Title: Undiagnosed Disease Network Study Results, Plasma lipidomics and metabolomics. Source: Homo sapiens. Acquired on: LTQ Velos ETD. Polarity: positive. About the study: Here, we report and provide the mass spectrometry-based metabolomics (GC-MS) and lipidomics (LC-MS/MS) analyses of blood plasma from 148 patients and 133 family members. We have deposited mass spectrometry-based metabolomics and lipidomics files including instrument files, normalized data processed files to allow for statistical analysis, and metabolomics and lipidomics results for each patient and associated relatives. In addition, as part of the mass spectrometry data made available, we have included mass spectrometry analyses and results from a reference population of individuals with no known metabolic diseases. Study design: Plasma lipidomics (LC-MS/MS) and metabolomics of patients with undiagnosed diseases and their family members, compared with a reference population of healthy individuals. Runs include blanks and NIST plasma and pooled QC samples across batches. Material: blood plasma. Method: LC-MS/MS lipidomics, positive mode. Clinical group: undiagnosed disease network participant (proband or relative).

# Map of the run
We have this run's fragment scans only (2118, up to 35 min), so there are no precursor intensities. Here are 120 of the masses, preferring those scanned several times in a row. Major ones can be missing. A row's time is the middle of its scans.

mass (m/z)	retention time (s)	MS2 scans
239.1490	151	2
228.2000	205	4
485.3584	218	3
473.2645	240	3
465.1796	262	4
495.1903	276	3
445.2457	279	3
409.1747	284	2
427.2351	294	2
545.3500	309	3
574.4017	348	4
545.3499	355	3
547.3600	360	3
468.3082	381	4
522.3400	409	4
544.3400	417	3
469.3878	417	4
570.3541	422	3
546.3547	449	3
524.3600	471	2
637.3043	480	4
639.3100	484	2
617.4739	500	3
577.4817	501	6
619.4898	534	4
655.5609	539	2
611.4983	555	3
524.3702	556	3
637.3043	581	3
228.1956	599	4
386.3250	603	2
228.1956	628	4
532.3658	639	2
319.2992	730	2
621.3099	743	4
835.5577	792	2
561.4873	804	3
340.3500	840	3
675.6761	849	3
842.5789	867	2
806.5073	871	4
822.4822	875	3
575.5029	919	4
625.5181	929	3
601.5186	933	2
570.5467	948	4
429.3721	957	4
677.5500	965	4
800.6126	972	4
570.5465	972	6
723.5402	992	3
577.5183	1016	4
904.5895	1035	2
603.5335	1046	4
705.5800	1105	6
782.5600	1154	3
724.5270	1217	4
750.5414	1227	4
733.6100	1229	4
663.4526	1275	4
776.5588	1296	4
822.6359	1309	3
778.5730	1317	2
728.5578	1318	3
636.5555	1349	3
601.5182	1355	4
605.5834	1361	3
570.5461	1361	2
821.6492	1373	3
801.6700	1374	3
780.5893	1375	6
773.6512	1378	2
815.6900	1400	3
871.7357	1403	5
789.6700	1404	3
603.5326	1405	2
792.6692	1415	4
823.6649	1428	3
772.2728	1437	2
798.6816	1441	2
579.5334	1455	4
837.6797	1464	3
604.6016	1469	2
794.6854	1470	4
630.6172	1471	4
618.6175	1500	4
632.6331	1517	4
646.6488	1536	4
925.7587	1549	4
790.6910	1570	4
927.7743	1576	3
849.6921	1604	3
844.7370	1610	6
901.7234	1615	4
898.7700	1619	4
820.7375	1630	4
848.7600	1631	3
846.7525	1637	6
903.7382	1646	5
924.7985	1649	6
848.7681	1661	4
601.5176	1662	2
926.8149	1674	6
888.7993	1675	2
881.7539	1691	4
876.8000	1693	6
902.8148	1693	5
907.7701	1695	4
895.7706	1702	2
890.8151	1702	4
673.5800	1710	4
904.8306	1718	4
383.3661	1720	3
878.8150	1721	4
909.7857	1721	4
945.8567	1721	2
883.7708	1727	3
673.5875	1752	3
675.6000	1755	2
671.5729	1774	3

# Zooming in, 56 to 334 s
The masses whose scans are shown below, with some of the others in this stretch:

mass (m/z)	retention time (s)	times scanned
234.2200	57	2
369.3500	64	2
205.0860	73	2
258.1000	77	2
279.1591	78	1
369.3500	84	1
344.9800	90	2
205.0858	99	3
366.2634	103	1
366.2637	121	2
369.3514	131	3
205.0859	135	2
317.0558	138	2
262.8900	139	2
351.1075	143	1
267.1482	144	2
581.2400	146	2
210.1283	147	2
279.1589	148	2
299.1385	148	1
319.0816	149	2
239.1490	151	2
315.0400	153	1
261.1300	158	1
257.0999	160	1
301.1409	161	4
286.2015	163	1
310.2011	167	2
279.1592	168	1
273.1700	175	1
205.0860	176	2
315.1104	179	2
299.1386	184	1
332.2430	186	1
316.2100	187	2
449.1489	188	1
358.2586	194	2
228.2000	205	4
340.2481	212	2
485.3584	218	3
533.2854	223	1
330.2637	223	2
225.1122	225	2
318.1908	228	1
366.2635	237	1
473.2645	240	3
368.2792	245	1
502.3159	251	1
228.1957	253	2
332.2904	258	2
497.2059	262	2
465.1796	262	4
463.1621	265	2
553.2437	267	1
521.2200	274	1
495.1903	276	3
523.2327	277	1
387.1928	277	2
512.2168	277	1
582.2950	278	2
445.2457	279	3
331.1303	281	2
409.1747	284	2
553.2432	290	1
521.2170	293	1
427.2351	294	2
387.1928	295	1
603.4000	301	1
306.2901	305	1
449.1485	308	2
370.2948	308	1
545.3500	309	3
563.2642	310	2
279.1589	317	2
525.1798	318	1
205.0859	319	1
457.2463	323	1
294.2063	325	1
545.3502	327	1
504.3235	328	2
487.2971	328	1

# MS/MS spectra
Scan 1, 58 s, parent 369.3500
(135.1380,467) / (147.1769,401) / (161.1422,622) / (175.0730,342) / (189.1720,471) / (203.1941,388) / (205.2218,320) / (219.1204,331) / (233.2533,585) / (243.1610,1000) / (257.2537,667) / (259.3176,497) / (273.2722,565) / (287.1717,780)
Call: Tentative composition C27H45+. This scan alone may not settle the call. Much of the strong signal is not assigned to this ion.

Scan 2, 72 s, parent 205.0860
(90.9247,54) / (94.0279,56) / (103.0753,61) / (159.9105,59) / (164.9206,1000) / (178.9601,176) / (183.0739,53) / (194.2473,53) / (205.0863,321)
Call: Reads as inorganic or metal-containing ion. This scan alone may not settle the call. Estimated probability 0.78.

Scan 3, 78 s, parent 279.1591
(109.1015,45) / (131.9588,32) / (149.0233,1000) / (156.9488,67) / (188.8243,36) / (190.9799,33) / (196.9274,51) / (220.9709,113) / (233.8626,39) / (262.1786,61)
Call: Ion C16H23O4+, likely [M+H]+ of C16H22O4; structure open. Estimated probability 0.95. Likely class: Benzene and substituted derivatives.
Peaks: 149.0233: C8H5O3+ | 109.1015: C8H13+

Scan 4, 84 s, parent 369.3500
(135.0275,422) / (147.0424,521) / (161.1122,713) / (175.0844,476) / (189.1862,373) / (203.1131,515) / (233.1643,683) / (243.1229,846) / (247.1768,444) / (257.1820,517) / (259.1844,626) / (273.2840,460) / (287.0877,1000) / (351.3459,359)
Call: Tentative composition C27H45+. This scan alone may not settle the call. Much of the strong signal is not assigned to this ion.

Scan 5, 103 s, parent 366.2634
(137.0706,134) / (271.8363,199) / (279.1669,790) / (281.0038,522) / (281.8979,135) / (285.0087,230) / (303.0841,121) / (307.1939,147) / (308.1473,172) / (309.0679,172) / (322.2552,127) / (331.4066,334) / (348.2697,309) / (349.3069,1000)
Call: Tentative composition C21H36NO4+. This scan alone may not settle the call. Much of the strong signal is not assigned to this ion.

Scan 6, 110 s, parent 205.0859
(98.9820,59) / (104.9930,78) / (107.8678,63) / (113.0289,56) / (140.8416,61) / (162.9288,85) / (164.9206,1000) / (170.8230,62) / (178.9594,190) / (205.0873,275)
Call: Reads as inorganic or metal-containing ion. Estimated probability 0.80.

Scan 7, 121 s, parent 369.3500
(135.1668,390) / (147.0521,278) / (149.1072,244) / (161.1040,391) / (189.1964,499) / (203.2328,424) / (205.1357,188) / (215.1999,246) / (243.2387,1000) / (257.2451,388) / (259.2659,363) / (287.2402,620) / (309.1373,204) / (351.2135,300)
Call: Ion formula C27H45+; adduct and structure open. This scan alone may not settle the call. Much of the strong signal is not assigned to this ion.

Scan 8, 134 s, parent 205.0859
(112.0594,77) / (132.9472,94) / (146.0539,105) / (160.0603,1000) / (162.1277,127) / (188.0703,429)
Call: No confident match or formula.

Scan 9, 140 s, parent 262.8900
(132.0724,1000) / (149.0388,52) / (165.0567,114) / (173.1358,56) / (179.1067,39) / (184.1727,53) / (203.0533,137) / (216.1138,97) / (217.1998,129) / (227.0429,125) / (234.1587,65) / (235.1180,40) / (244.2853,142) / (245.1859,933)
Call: Reads as inorganic or metal-containing ion. This scan alone may not settle the call. Estimated probability 0.78.

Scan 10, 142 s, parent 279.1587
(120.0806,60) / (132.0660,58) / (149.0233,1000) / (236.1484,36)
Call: Ion C16H23O4+, likely [M+H]+ of C16H22O4; structure open. Estimated probability 0.89. Likely class: Benzene and substituted derivatives. This scan alone may not settle the call.
Peaks: 149.0233: C8H5O3+
Ranked candidates for C16H22O4 [M+H]+: 20% Diisobutyl phthalate, CC(C)COC(=O)c1ccccc1C(=O)OCC(C)C | 6% Octyl hydrogen phthalate, CCCCCCCCOC(=O)c1ccccc1C(=O)O | 5% Dibutyl phthalate, CCCCOC(=O)c1ccccc1C(=O)OCCCC | 69% none of these

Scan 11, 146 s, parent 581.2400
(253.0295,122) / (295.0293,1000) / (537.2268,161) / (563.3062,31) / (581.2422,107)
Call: Tentative composition C33H33N4O6+. This scan alone may not settle the call.

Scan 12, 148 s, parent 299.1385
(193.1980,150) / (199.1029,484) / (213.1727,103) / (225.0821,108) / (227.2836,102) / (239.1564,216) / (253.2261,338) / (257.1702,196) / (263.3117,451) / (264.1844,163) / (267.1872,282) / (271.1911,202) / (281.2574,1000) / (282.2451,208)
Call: Tentative composition C17H19N2O3+. This scan alone may not settle the call. Much of the strong signal is not assigned to this ion.

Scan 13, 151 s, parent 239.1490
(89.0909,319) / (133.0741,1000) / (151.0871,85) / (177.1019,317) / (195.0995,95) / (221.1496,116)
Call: Ion formula C10H23O6+; adduct and structure open. This scan alone may not settle the call. Much of the strong signal is not assigned to this ion.

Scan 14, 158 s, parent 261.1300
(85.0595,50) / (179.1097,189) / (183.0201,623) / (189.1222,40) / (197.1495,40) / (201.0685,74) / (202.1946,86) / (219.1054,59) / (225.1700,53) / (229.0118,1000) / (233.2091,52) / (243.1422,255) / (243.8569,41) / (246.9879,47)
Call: Tentative composition C10H22NaO6+. Another ion of the same compound would help confirm this. Much of the strong signal is not assigned to this ion.

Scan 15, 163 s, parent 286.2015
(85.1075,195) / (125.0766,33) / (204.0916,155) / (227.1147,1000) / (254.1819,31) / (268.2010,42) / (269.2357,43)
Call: Candidate ion formulas, none certain: C15H28NO4+, score 0.09.

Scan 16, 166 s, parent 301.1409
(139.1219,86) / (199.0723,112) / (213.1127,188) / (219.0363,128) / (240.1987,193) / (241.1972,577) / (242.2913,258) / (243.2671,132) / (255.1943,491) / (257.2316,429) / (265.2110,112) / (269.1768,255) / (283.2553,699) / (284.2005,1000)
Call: Tentative composition C16H22NaO4+. Another ion of the same compound would help confirm this. Much of the strong signal is not assigned to this ion.

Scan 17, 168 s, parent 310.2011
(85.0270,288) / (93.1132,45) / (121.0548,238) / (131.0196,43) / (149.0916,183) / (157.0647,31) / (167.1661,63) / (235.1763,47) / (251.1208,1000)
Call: Tentative composition C17H28NO4+. This scan alone may not settle the call. Much of the strong signal is not assigned to this ion.

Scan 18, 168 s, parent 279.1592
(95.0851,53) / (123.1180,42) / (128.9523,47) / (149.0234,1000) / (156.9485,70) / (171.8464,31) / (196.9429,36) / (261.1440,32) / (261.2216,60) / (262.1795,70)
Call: Ion C16H23O4+, likely [M+H]+ of C16H22O4; structure open. This scan alone may not settle the call. Estimated probability 0.79.
Peaks: 149.0234: C8H5O3+ | 95.0851: C7H11+
Ranked candidates for C16H22O4 [M+H]+: 11% Dibutyl phthalate, CCCCOC(=O)c1ccccc1C(=O)OCCCC | 89% none of these

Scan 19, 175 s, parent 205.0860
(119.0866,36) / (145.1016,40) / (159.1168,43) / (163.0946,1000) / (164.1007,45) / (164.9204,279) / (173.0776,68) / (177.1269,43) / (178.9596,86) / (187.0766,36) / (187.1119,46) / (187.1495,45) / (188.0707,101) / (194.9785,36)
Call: Tentative composition C12H13O3+. This scan alone may not settle the call.

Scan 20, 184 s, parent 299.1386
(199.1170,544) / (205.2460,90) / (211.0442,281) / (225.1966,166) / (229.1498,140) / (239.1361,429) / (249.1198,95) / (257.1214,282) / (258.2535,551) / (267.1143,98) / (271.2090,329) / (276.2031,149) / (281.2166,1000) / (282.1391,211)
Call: Tentative composition C17H19N2O3+. This scan alone may not settle the call. Much of the strong signal is not assigned to this ion.

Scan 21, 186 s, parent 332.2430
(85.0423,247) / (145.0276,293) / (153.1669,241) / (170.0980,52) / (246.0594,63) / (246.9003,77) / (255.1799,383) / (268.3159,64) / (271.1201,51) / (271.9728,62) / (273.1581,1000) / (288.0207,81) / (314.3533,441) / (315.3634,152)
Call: Tentative composition C17H34NO5+. Another ion of the same compound would help confirm this. Much of the strong signal is not assigned to this ion.

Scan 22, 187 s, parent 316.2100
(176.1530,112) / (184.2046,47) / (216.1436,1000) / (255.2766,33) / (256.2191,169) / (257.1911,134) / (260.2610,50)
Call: Ion formula C16H30NO5+; adduct and structure open. This scan alone may not settle the call. Much of the strong signal is not assigned to this ion.

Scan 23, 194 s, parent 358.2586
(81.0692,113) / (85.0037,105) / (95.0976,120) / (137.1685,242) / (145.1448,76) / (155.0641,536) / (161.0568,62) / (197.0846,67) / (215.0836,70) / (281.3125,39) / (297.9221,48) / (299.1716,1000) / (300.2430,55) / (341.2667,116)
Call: Ion formula C19H36NO5+; adduct and structure open. This scan alone may not settle the call.

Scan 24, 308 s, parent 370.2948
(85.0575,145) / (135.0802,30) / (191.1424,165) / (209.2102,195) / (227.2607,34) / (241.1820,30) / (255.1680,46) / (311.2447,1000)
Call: Tentative composition C21H40NO4+. Estimated probability 0.74.
Peaks: 191.1424: C13H19O+

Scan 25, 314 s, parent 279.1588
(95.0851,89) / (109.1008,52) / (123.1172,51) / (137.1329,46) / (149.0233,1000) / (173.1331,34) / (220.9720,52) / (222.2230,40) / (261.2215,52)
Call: Tentatively Dibutyl phthalate, CCCCOC(=O)c1ccccc1C(=O)OCCCC or a related isomer (C16H22O4, [M+H]+). Estimated probability 0.50. Likely class: Benzene and substituted derivatives.
Peaks: 149.0233: C8H5O3+ | 137.1329: C10H17+ | 123.1172: C9H15+ | 109.1008: C8H13+ | 95.0851: C7H11+

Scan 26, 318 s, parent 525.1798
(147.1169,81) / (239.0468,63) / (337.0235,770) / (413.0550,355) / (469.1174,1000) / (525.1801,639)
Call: Tentative composition C25H35O8P2+. Estimated probability 0.67.
Peaks: 525.1801: precursor | 469.1174: C21H27O8P2+ loss of C4H8 | 413.0550: C17H19O8P2+ | 337.0235: C11H15O8P2+ | 239.0468: C11H12O4P+ | 147.1169: C11H15+
Ranked candidates for C25H34O8P2 [M+H]+: 13% CC(C)(C)c1ccc(OP2(=O)OCC3(COP(=O)(Oc4ccccc4)OC3)CO2)c(C(C)(C)C)c1 (in silico) | 87% none of these

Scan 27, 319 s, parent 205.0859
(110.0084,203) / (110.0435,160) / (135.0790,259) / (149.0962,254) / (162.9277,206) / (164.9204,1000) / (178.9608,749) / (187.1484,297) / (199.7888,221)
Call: Reads as inorganic or metal-containing ion. This scan alone may not settle the call. Estimated probability 0.78.

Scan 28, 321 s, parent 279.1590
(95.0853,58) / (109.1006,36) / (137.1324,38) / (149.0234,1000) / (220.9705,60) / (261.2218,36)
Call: Tentatively Dibutyl phthalate, CCCCOC(=O)c1ccccc1C(=O)OCCCC or a related isomer (C16H22O4, [M+H]+). Estimated probability 0.50. Likely class: Benzene and substituted derivatives.
Peaks: 149.0234: C8H5O3+ | 95.0853: C7H11+

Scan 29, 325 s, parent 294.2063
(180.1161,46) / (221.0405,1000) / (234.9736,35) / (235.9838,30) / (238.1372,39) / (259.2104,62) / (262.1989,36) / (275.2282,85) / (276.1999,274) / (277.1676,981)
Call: Ion formula C17H28NO3+; adduct and structure open. This scan alone may not settle the call.

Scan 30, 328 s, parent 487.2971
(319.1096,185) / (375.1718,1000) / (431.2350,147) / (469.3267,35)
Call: [M+H]+ of C29H43O4P; best candidate, uncertain: CC(C)(C)c1cc2c(c(C(C)(C)C)c1)OP(=O)(O)Oc1c(cc(C(C)(C)C)cc1C(C)(C)C)C2. Estimated probability 0.53. Likely class: Organic phosphoric acids and derivatives.
Peaks: 431.2350: C25H36O4P+ loss of C4H8 | 375.1718: C21H28O4P+ | 319.1096: C17H20O4P+
Ranked candidates for C29H43O4P [M+H]+: 53% CC(C)(C)c1cc2c(c(C(C)(C)C)c1)OP(=O)(O)Oc1c(cc(C(C)(C)C)cc1C(C)(C)C)C2 | 4% CC(C)(C)c1ccc2c(C(C)(C)C)c1Cc1c(C(C)(C)C)ccc(c1C(C)(C)C)OP(=O)(O)O2 | 4% COP1(=O)Oc2c(cc(C(C)(C)C)cc2C(C)(C)C)-c2cc(C(C)(C)C)cc(C(C)(C)C)c2O1 | 4% CC(C)(C)c1cc2c(c(C(C)(C)C)c1)Cc1c(cc(C(C)(C)C)cc1C(C)(C)C)OP(=O)(O)O2 | 35% none of these

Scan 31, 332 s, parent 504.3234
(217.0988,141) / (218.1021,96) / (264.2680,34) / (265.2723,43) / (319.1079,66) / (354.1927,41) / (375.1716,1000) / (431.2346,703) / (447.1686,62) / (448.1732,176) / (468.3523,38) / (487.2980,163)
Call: Appears at about the same time as scan 30, and together they fit one molecule, C29H43O4P, as [M+H]+ there and [M+NH4]+ here. So this ion is probably C29H47NO4P+.
Peaks: 487.2980: C29H44O4P+ loss of NH3 | 431.2346: C25H36O4P+ loss of C4H11N | 375.1716: C21H28O4P+ | 319.1079: C17H20O4P+ | 217.0988: C10H18O3P+
Ranked candidates for C29H43O4P [M+NH4]+: 47% CC(C)(C)c1cc2c(c(C(C)(C)C)c1)OP(=O)(O)Oc1c(cc(C(C)(C)C)cc1C(C)(C)C)C2 | 53% none of these

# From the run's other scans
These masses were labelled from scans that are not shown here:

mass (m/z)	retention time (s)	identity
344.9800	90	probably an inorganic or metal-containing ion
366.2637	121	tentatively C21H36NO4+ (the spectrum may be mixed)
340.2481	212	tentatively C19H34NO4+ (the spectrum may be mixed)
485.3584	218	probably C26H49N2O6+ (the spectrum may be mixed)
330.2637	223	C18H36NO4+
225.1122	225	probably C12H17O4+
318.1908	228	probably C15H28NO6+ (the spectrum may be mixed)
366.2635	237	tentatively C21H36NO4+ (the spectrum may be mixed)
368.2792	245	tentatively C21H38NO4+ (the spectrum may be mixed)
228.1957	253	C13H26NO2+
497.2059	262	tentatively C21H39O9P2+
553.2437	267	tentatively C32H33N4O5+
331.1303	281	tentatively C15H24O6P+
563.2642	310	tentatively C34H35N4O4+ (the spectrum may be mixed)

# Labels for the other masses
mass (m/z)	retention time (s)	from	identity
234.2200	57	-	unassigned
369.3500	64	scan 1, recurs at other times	tentatively C27H45+ (the spectrum may be mixed) (perhaps background, or a peak's tail)
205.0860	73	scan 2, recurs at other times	probably an inorganic or metal-containing ion (perhaps background, or a peak's tail)
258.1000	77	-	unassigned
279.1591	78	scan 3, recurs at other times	probably C16H22O4 [M+H]+ (perhaps background, or a peak's tail)
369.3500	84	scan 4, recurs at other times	tentatively C27H45+ (the spectrum may be mixed) (perhaps background, or a peak's tail)
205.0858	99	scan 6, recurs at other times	probably an inorganic or metal-containing ion (perhaps background, or a peak's tail)
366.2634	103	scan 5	tentatively C21H36NO4+ (the spectrum may be mixed)
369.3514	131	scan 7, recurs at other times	probably C27H45+ (the spectrum may be mixed) (perhaps background, or a peak's tail)
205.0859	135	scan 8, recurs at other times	unassigned (perhaps background, or a peak's tail)
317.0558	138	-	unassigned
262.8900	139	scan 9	probably an inorganic or metal-containing ion
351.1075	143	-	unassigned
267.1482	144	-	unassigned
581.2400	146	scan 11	tentatively C33H33N4O6+
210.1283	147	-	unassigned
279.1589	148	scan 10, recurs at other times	probably C16H22O4 [M+H]+ (perhaps background, or a peak's tail)
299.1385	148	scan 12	tentatively C17H19N2O3+ (the spectrum may be mixed)
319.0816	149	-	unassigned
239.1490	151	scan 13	probably C10H23O6+ (the spectrum may be mixed)
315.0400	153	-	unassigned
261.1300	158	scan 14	tentatively C10H22NaO6+ (the spectrum may be mixed)
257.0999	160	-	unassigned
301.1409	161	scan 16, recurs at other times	tentatively C16H22NaO4+ (the spectrum may be mixed) (perhaps background, or a peak's tail)
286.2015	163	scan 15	unassigned
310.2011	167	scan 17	tentatively C17H28NO4+ (the spectrum may be mixed)
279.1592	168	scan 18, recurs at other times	probably C16H22O4 [M+H]+ (perhaps background, or a peak's tail)
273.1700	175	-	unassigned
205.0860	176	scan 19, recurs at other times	tentatively C12H13O3+ (perhaps background, or a peak's tail)
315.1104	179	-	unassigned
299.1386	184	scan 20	tentatively C17H19N2O3+ (the spectrum may be mixed)
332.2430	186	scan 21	tentatively C17H34NO5+ (the spectrum may be mixed)
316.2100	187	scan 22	probably C16H30NO5+ (the spectrum may be mixed)
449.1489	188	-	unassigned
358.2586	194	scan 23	probably C19H36NO5+
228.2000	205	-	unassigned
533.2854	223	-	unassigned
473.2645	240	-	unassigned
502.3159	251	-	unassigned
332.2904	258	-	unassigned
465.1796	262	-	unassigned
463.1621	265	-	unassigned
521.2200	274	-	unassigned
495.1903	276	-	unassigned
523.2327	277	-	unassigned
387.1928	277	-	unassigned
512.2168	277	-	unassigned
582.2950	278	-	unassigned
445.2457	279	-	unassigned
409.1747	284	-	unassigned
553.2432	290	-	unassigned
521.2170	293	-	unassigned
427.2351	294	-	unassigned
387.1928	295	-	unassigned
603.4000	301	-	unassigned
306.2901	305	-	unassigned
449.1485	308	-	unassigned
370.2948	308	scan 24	tentatively C21H40NO4+
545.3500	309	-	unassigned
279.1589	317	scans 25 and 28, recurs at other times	tentatively Dibutyl phthalate or an isomer, C16H22O4 [M+H]+, usually a lab contaminant (perhaps background, or a peak's tail)
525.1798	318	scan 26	tentatively C25H35O8P2+
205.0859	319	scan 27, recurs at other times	probably an inorganic or metal-containing ion (perhaps background, or a peak's tail)
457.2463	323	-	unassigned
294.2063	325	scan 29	probably C17H28NO3+
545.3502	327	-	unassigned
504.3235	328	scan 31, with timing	probably [M+NH4]+ of the molecule that gives 487.2971 (C29H43O4P), usually a lab contaminant
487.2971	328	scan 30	tentatively CC(C)(C)c1cc2c(c(C(C)(C)C)c1)OP(=O)(O)Oc1c(cc(C(C)(C)C)cc1C(C)(C)C)C2, C29H43O4P [M+H]+, usually a lab contaminant

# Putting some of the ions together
- At 328 s, 2 masses probably come from one molecule, tentatively CC(C)(C)c1cc2c(c(C(C)(C)C)c1)OP(=O)(O)Oc1c(cc(C(C)(C)C)cc1C(C)(C)C)C2 (C29H43O4P), usually a lab contaminant: 487.2971 [M+H]+ and 504.3235 [M+NH4]+.